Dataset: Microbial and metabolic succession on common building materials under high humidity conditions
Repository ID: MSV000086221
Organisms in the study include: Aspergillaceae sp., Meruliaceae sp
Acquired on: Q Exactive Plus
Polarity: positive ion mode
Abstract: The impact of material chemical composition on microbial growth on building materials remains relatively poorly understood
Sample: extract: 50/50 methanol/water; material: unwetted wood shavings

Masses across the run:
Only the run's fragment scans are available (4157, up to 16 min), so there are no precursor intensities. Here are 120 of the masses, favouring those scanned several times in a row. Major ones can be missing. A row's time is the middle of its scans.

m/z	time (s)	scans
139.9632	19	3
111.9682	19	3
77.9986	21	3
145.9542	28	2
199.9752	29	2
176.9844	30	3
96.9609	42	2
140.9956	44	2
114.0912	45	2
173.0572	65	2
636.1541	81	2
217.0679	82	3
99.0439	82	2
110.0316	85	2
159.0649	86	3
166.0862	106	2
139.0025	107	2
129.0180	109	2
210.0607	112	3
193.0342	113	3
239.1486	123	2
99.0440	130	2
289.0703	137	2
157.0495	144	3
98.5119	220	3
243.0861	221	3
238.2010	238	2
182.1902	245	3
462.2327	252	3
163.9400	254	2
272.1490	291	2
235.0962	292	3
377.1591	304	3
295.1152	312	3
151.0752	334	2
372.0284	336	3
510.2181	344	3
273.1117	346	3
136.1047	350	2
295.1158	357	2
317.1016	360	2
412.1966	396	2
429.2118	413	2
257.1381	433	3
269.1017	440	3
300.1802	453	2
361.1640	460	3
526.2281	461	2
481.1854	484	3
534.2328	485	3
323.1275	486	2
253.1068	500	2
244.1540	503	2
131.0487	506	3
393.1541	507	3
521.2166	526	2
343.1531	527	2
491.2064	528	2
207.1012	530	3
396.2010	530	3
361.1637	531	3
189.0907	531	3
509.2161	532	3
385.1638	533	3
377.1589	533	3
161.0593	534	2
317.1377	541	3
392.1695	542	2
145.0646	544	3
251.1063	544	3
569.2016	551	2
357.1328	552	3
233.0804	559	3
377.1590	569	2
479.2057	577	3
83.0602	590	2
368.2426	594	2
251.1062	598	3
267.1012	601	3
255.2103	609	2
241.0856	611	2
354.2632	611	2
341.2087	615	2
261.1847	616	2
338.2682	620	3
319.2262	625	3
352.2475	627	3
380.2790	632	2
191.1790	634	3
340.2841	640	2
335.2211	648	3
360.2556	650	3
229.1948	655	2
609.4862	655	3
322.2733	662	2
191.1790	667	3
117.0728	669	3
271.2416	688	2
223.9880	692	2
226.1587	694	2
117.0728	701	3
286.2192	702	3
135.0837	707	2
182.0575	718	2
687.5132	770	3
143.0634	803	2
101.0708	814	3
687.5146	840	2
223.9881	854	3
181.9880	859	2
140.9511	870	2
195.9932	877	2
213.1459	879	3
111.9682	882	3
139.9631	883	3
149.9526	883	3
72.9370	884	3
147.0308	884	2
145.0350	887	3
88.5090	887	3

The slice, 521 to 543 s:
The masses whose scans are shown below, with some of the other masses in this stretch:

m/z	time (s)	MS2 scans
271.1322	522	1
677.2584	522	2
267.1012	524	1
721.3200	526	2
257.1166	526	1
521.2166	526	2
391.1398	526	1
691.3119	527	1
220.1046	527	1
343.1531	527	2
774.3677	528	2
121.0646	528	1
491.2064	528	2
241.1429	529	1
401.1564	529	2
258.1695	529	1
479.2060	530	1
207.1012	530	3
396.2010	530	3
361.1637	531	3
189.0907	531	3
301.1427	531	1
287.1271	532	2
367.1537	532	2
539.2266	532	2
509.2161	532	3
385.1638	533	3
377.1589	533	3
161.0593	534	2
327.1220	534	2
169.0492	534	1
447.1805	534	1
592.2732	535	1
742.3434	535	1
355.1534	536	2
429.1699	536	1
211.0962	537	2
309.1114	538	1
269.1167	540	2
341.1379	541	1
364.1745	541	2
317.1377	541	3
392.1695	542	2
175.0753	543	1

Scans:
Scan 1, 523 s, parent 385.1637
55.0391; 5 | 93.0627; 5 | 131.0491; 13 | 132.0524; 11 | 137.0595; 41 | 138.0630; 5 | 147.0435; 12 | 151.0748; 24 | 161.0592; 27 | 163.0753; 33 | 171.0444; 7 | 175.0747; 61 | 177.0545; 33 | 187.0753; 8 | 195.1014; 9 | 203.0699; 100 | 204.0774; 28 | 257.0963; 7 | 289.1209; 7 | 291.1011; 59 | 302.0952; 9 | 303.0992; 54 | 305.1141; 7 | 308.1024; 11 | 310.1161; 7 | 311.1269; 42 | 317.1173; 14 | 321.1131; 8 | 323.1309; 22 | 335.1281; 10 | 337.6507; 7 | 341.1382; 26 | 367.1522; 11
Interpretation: Ion formula probably C22H25O6+. Estimated probability 0.76.

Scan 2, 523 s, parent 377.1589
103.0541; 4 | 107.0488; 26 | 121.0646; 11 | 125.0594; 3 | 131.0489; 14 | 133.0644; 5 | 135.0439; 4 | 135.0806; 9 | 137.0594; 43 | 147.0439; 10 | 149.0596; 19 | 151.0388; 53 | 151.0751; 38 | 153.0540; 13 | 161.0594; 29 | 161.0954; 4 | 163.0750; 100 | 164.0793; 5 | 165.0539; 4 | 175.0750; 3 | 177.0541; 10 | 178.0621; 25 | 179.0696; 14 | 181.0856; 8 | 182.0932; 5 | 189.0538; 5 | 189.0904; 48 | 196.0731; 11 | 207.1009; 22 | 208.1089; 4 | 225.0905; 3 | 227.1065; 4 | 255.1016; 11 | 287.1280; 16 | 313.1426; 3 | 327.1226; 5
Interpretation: The ion is C20H25O7+. Estimated probability 1.00.

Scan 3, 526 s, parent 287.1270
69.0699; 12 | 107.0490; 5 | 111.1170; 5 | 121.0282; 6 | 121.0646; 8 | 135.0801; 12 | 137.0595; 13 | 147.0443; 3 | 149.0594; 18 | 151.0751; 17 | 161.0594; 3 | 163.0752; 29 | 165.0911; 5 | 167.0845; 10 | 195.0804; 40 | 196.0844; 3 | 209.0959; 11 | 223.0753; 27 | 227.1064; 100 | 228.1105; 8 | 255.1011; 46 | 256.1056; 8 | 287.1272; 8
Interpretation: The ion is C17H19O4+. Estimated probability 1.00. Likely class: Stilbenes.

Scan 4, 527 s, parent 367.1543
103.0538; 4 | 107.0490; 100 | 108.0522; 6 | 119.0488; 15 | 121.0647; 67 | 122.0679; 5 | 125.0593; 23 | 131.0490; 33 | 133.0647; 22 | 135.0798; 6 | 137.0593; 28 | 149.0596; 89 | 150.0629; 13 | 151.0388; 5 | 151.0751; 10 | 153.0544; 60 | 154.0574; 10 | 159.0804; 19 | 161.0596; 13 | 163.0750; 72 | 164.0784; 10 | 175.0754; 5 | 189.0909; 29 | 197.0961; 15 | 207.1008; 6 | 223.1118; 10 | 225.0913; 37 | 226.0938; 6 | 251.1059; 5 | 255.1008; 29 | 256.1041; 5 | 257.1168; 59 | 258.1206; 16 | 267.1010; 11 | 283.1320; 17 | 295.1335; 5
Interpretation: Ion formula probably C22H23O5+. This ion alone may not settle the call. Estimated probability 0.55.

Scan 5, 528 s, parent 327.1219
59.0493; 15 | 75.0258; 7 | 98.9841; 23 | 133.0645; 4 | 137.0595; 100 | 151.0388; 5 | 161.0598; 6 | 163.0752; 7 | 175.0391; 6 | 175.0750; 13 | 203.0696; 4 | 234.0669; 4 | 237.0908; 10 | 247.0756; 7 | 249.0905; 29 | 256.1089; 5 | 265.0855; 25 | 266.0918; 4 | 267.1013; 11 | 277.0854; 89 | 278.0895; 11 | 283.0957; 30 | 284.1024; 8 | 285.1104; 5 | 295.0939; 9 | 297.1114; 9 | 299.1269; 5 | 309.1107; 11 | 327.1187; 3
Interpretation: Peaks explained: 277.0854 C18H13O3+, 137.0595 C8H9O2+. The ion is C19H19O5+. Estimated probability 0.97.

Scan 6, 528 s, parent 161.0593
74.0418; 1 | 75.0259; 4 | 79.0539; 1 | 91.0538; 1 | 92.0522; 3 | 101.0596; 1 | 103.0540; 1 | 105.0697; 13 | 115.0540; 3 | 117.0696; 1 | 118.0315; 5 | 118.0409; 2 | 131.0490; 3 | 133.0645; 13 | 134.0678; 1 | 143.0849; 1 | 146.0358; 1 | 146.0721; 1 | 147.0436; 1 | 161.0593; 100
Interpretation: The ion is C10H9O2+. May be an in-source fragment. Estimated probability 1.00.

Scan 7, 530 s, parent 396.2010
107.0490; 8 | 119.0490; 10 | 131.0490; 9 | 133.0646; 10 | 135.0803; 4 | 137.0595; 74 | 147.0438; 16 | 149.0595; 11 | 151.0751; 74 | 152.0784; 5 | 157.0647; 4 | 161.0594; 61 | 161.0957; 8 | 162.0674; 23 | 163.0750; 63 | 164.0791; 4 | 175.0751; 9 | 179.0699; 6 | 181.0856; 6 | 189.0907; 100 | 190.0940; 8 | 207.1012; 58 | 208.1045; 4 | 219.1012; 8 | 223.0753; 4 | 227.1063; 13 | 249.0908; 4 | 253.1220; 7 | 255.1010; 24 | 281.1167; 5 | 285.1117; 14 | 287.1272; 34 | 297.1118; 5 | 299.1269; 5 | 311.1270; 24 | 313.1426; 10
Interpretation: Likely 4,7,9,9'-Tetrahydroxy-3,3'-dimethoxy-8-O-4'-neolignan, COc1cc(C(O)C(CO)Oc2ccc(CCCO)cc2OC)ccc1O (C20H26O7, [M+NH4]+). Estimated probability 0.72.
Chance of each structure for C20H26O7 [M+NH4]+:
- 4,7,9,9'-Tetrahydroxy-3,3'-dimethoxy-8-O-4'-neolignan, COc1cc(C(O)C(CO)Oc2ccc(CCCO)cc2OC)ccc1O: 0.72
- other: 0.28

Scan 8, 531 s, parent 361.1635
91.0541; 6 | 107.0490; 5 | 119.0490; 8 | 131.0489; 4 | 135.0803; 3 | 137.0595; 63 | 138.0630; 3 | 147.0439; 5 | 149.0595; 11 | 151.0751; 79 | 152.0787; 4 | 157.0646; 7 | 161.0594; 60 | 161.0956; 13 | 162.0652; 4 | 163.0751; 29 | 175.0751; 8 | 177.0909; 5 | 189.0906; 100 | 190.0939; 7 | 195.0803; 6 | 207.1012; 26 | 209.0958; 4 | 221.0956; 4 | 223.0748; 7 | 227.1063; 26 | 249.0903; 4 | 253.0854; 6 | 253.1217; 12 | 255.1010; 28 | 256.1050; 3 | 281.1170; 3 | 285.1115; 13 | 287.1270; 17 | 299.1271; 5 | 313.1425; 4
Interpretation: Comes out with scan 7, and the two masses fit one molecule, C20H26O7, as [M+NH4]+ there and [M+H-H2O]+ here. That would make the ion C20H25O6+.
Chance of each structure:
- Dihydrodehydrodiconiferyl alcohol, COc1cc(C2Oc3c(OC)cc(CCCO)cc3C2CO)ccc1O as [M+H]+: 0.17
- COc1cc(C2Oc3c(OC)cc(C(O)C(C)O)cc3C2C)ccc1O as [M+H]+: 0.05
- 4,7,9,9'-Tetrahydroxy-3,3'-dimethoxy-8-O-4'-neolignan, COc1cc(C(O)C(CO)Oc2ccc(CCCO)cc2OC)ccc1O as [M+H-H2O]+: 0.03
- other: 0.75

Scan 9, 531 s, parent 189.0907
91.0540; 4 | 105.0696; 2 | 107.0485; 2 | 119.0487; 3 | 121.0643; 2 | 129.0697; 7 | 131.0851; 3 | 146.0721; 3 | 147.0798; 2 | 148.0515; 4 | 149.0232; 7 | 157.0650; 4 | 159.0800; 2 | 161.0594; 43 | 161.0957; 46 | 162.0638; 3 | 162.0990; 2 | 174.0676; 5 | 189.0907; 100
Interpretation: The ion is C12H13O2+. Estimated probability 1.00. Likely class: Benzofurans.

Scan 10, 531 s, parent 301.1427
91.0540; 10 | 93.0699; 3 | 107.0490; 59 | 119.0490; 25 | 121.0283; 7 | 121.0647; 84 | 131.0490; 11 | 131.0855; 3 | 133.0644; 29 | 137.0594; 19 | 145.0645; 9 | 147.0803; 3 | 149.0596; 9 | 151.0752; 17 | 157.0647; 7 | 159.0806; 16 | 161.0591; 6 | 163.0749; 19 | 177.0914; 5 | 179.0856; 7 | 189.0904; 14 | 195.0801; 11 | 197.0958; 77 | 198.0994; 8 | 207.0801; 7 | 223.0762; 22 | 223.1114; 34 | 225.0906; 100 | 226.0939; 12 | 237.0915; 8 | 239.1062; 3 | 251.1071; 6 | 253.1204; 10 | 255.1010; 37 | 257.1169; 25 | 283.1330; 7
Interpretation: Peaks explained: 225.0906 C15H13O2+, 197.0958 C14H13O+, 121.0647 C8H9O+. The ion is C18H21O4+. Estimated probability 1.00.

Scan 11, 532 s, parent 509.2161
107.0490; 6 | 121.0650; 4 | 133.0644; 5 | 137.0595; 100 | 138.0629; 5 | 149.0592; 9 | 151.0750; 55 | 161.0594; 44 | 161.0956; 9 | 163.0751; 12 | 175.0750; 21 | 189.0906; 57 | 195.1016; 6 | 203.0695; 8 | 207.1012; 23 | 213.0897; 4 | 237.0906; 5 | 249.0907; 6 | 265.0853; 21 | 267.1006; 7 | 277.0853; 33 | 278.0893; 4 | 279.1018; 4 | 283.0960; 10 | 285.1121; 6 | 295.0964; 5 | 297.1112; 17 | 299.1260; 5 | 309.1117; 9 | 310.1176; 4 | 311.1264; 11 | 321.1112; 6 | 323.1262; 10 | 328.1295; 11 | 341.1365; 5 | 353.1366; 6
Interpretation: Assigned product ions: 189.0906 C12H13O2+, 161.0594 C10H9O2+, 151.0750 C9H11O2+, 137.0595 C8H9O2+. Ion C29H33O8+, likely [M+H]+ of C29H32O8; structure open. Estimated probability 0.82.

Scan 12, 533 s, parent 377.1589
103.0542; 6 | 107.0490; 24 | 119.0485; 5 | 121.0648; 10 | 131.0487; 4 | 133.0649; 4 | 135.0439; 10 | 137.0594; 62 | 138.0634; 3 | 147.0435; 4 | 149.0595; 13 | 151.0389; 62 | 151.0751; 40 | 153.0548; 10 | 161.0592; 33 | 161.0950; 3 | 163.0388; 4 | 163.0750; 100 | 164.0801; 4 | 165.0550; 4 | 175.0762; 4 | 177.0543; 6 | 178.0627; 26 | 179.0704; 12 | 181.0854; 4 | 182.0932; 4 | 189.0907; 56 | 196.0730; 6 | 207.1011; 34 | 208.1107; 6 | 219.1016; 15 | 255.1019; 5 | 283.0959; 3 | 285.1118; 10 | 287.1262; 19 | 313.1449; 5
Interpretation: The ion is C20H25O7+. Estimated probability 1.00.

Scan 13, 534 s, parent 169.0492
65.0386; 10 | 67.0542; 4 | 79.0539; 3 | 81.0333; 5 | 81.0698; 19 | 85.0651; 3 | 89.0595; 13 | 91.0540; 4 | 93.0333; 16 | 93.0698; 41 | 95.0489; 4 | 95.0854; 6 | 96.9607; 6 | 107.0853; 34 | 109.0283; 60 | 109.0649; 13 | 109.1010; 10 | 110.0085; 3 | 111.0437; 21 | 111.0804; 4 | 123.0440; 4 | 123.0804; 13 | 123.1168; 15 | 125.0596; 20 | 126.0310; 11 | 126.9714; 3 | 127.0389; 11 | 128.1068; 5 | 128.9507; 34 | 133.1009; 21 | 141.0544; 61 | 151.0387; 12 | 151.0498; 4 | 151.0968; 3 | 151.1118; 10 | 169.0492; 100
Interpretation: The ion is C8H9O4+. Estimated probability 1.00.

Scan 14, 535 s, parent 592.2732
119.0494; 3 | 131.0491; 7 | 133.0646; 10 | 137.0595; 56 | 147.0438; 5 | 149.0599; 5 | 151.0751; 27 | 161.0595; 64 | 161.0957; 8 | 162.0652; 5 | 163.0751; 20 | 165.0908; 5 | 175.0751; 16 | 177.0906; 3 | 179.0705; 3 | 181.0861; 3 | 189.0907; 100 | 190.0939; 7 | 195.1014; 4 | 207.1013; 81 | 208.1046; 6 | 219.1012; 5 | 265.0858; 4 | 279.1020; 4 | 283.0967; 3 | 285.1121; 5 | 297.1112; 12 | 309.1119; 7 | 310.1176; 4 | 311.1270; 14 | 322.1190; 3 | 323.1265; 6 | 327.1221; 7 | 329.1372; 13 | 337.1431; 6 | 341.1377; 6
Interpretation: Tentatively COc1cc(C(O)C(CO)Oc2ccc(C(O)C(CO)Oc3ccc(CCCO)cc3OC)cc2OC)ccc1O or a related isomer (C30H38O11, [M+NH4]+). Estimated probability 0.51.
Chance of each structure for C30H38O11 [M+NH4]+:
- COc1cc(C(O)C(CO)Oc2ccc(C(O)C(CO)Oc3ccc(CCCO)cc3OC)cc2OC)ccc1O: 0.20
- other: 0.80

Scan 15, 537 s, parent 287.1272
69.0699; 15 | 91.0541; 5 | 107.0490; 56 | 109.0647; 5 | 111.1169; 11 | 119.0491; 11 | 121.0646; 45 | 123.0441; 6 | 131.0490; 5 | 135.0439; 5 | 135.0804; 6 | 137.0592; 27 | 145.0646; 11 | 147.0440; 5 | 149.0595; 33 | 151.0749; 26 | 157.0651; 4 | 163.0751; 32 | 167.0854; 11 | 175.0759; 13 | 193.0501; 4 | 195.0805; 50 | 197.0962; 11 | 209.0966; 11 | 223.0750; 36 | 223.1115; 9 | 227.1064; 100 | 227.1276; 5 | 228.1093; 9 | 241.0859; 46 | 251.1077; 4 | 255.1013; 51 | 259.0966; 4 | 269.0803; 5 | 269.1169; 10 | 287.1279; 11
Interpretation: Assigned ions: 255.1013 C16H15O3+, 227.1064 C15H15O2+, 107.0490 C7H7O+. The ion is C17H19O4+. Estimated probability 1.00.

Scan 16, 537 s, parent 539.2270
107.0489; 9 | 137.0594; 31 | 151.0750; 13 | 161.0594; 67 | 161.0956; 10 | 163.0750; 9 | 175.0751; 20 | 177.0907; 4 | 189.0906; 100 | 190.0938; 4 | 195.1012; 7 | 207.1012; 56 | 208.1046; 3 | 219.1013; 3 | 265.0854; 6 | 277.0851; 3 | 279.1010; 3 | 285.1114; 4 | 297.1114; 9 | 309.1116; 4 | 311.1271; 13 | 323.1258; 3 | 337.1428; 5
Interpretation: Appears at about the same time as scan 14, and together they fit one molecule, C30H38O11, as [M+NH4]+ there and [M+H-2H2O]+ here. So this ion is probably C30H35O9+.
Chance of each structure for C30H34O9 [M+H]+:
- COc1cc(C2Oc3c(OC)cc(C4Oc5c(OC)cc(CCCO)cc5C4CO)cc3C2CO)ccc1O: 0.10
- COc1cc(C(Oc2ccc(C=CCO)cc2OC)C(CO)Oc2ccc(C=CCO)cc2OC)ccc1O: 0.10
- other: 0.80

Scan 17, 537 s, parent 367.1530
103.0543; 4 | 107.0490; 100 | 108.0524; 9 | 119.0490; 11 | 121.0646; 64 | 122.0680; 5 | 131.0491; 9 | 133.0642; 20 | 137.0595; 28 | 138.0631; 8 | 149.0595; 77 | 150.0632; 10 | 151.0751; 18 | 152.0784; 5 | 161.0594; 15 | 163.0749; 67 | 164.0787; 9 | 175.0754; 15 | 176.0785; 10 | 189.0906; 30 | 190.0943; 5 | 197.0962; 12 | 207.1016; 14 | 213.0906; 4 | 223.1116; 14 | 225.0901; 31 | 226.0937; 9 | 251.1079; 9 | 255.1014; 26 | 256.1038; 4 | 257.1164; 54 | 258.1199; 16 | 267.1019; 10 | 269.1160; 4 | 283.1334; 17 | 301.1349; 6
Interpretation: By mass alone: 121.0646 C8H9O+, 107.0490 C7H7O+. Ranked ion formulas (unconfirmed): C22H23O5+ 0.85; C14H27N2O7S+ 0.10.

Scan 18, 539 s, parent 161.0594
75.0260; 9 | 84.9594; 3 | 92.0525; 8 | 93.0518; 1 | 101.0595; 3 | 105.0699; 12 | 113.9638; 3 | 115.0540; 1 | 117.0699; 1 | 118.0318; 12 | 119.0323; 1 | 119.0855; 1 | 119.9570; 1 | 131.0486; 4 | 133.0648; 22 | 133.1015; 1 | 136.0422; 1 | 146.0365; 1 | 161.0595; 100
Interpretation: Losses from the precursor: CO to 133.0648, CH2O to 131.0486. Fragments: 133.0648 C9H9O+, 105.0699 C8H9+. The ion is C10H9O2+. May be an in-source fragment.

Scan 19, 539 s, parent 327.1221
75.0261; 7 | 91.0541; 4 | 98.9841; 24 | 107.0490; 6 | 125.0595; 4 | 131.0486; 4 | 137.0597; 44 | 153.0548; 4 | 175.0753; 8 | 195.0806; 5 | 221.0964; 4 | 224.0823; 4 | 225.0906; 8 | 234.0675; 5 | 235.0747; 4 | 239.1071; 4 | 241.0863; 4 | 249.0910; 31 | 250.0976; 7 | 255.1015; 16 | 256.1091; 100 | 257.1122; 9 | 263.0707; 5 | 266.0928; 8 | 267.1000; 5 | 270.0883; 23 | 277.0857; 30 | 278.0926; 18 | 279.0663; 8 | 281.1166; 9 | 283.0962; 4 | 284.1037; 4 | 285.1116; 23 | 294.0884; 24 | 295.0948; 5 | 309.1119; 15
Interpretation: Assigned ions: 277.0857 C18H13O3+, 249.0910 C17H13O2+, 137.0597 C8H9O2+. The ion is C19H19O5+. Estimated probability 1.00.

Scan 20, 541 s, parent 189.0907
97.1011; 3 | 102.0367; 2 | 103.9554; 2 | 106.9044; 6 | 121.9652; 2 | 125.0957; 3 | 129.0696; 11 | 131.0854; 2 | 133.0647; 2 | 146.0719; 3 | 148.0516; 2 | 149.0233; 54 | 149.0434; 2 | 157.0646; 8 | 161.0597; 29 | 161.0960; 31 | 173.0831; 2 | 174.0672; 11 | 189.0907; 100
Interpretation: Losses from the precursor: CO to 161.0960, C2H4 to 161.0597, CH4O to 157.0646, C2H4O2 to 129.0696. The ion is C12H13O2+. Estimated probability 1.00.

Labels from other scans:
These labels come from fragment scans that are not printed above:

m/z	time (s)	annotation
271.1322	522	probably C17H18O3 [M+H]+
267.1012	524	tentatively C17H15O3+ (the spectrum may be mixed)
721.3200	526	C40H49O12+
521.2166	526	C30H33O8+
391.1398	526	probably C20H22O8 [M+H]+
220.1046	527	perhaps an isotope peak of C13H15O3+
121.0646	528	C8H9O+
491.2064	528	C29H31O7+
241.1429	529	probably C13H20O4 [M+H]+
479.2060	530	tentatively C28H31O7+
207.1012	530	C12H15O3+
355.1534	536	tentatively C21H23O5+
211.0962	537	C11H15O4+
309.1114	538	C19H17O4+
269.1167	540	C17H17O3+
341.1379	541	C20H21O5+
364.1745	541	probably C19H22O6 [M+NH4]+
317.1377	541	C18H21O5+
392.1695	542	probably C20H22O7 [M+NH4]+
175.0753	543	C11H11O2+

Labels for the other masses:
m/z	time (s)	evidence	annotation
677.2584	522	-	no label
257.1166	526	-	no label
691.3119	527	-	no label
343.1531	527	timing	probably [M+H-2H2O]+ of the molecule that gives 396.2010 (C20H26O7)
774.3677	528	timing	probably [2M+NH4]+ of the molecule that gives 396.2010 (C20H26O7)
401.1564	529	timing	probably [M+Na]+ of the molecule that gives 396.2010 (C20H26O7)
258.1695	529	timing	probably [M+NH4]+ of the molecule that gives 241.1429 (C13H20O4)
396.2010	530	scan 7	likely 4,7,9,9'-Tetrahydroxy-3,3'-dimethoxy-8-O-4'-neolignan, C20H26O7 [M+NH4]+
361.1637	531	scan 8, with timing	probably [M+H-H2O]+ of the molecule that gives 396.2010 (C20H26O7)
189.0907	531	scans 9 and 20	C12H13O2+
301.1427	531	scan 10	C18H21O4+
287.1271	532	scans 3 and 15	C17H19O4+
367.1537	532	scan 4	tentatively C22H23O5+
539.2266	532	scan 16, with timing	probably [M+H-2H2O]+ of the molecule that gives 592.2732 (C30H38O11)
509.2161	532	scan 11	probably C29H32O8 [M+H]+
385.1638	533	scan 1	tentatively C22H25O6+
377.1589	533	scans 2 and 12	C20H25O7+
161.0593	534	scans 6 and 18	C10H9O2+
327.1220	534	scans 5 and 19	C19H19O5+
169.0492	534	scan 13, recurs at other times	C8H9O4+ (perhaps background, or a peak's tail)
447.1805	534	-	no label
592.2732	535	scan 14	tentatively COc1cc(C(O)C(CO)Oc2ccc(C(O)C(CO)Oc3ccc(CCCO)cc3OC)cc2OC)ccc1O or an isomer, C30H38O11 [M+NH4]+
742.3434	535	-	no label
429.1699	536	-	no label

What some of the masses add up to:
- At 529 s, 2 masses probably come from one molecule, C13H20O4: 241.1429 [M+H]+ and 258.1695 [M+NH4]+.
- At 530 s, 5 masses probably come from one molecule, likely 4,7,9,9'-Tetrahydroxy-3,3'-dimethoxy-8-O-4'-neolignan (C20H26O7): 396.2010 [M+NH4]+, 401.1564 [M+Na]+, 361.1637 [M+H-H2O]+, 343.1531 [M+H-2H2O]+ and 774.3677 [2M+NH4]+.
- At 535 s, 2 masses probably come from one molecule, tentatively COc1cc(C(O)C(CO)Oc2ccc(C(O)C(CO)Oc3ccc(CCCO)cc3OC)cc2OC)ccc1O or an isomer (C30H38O11): 592.2732 [M+NH4]+ and 539.2266 [M+H-2H2O]+.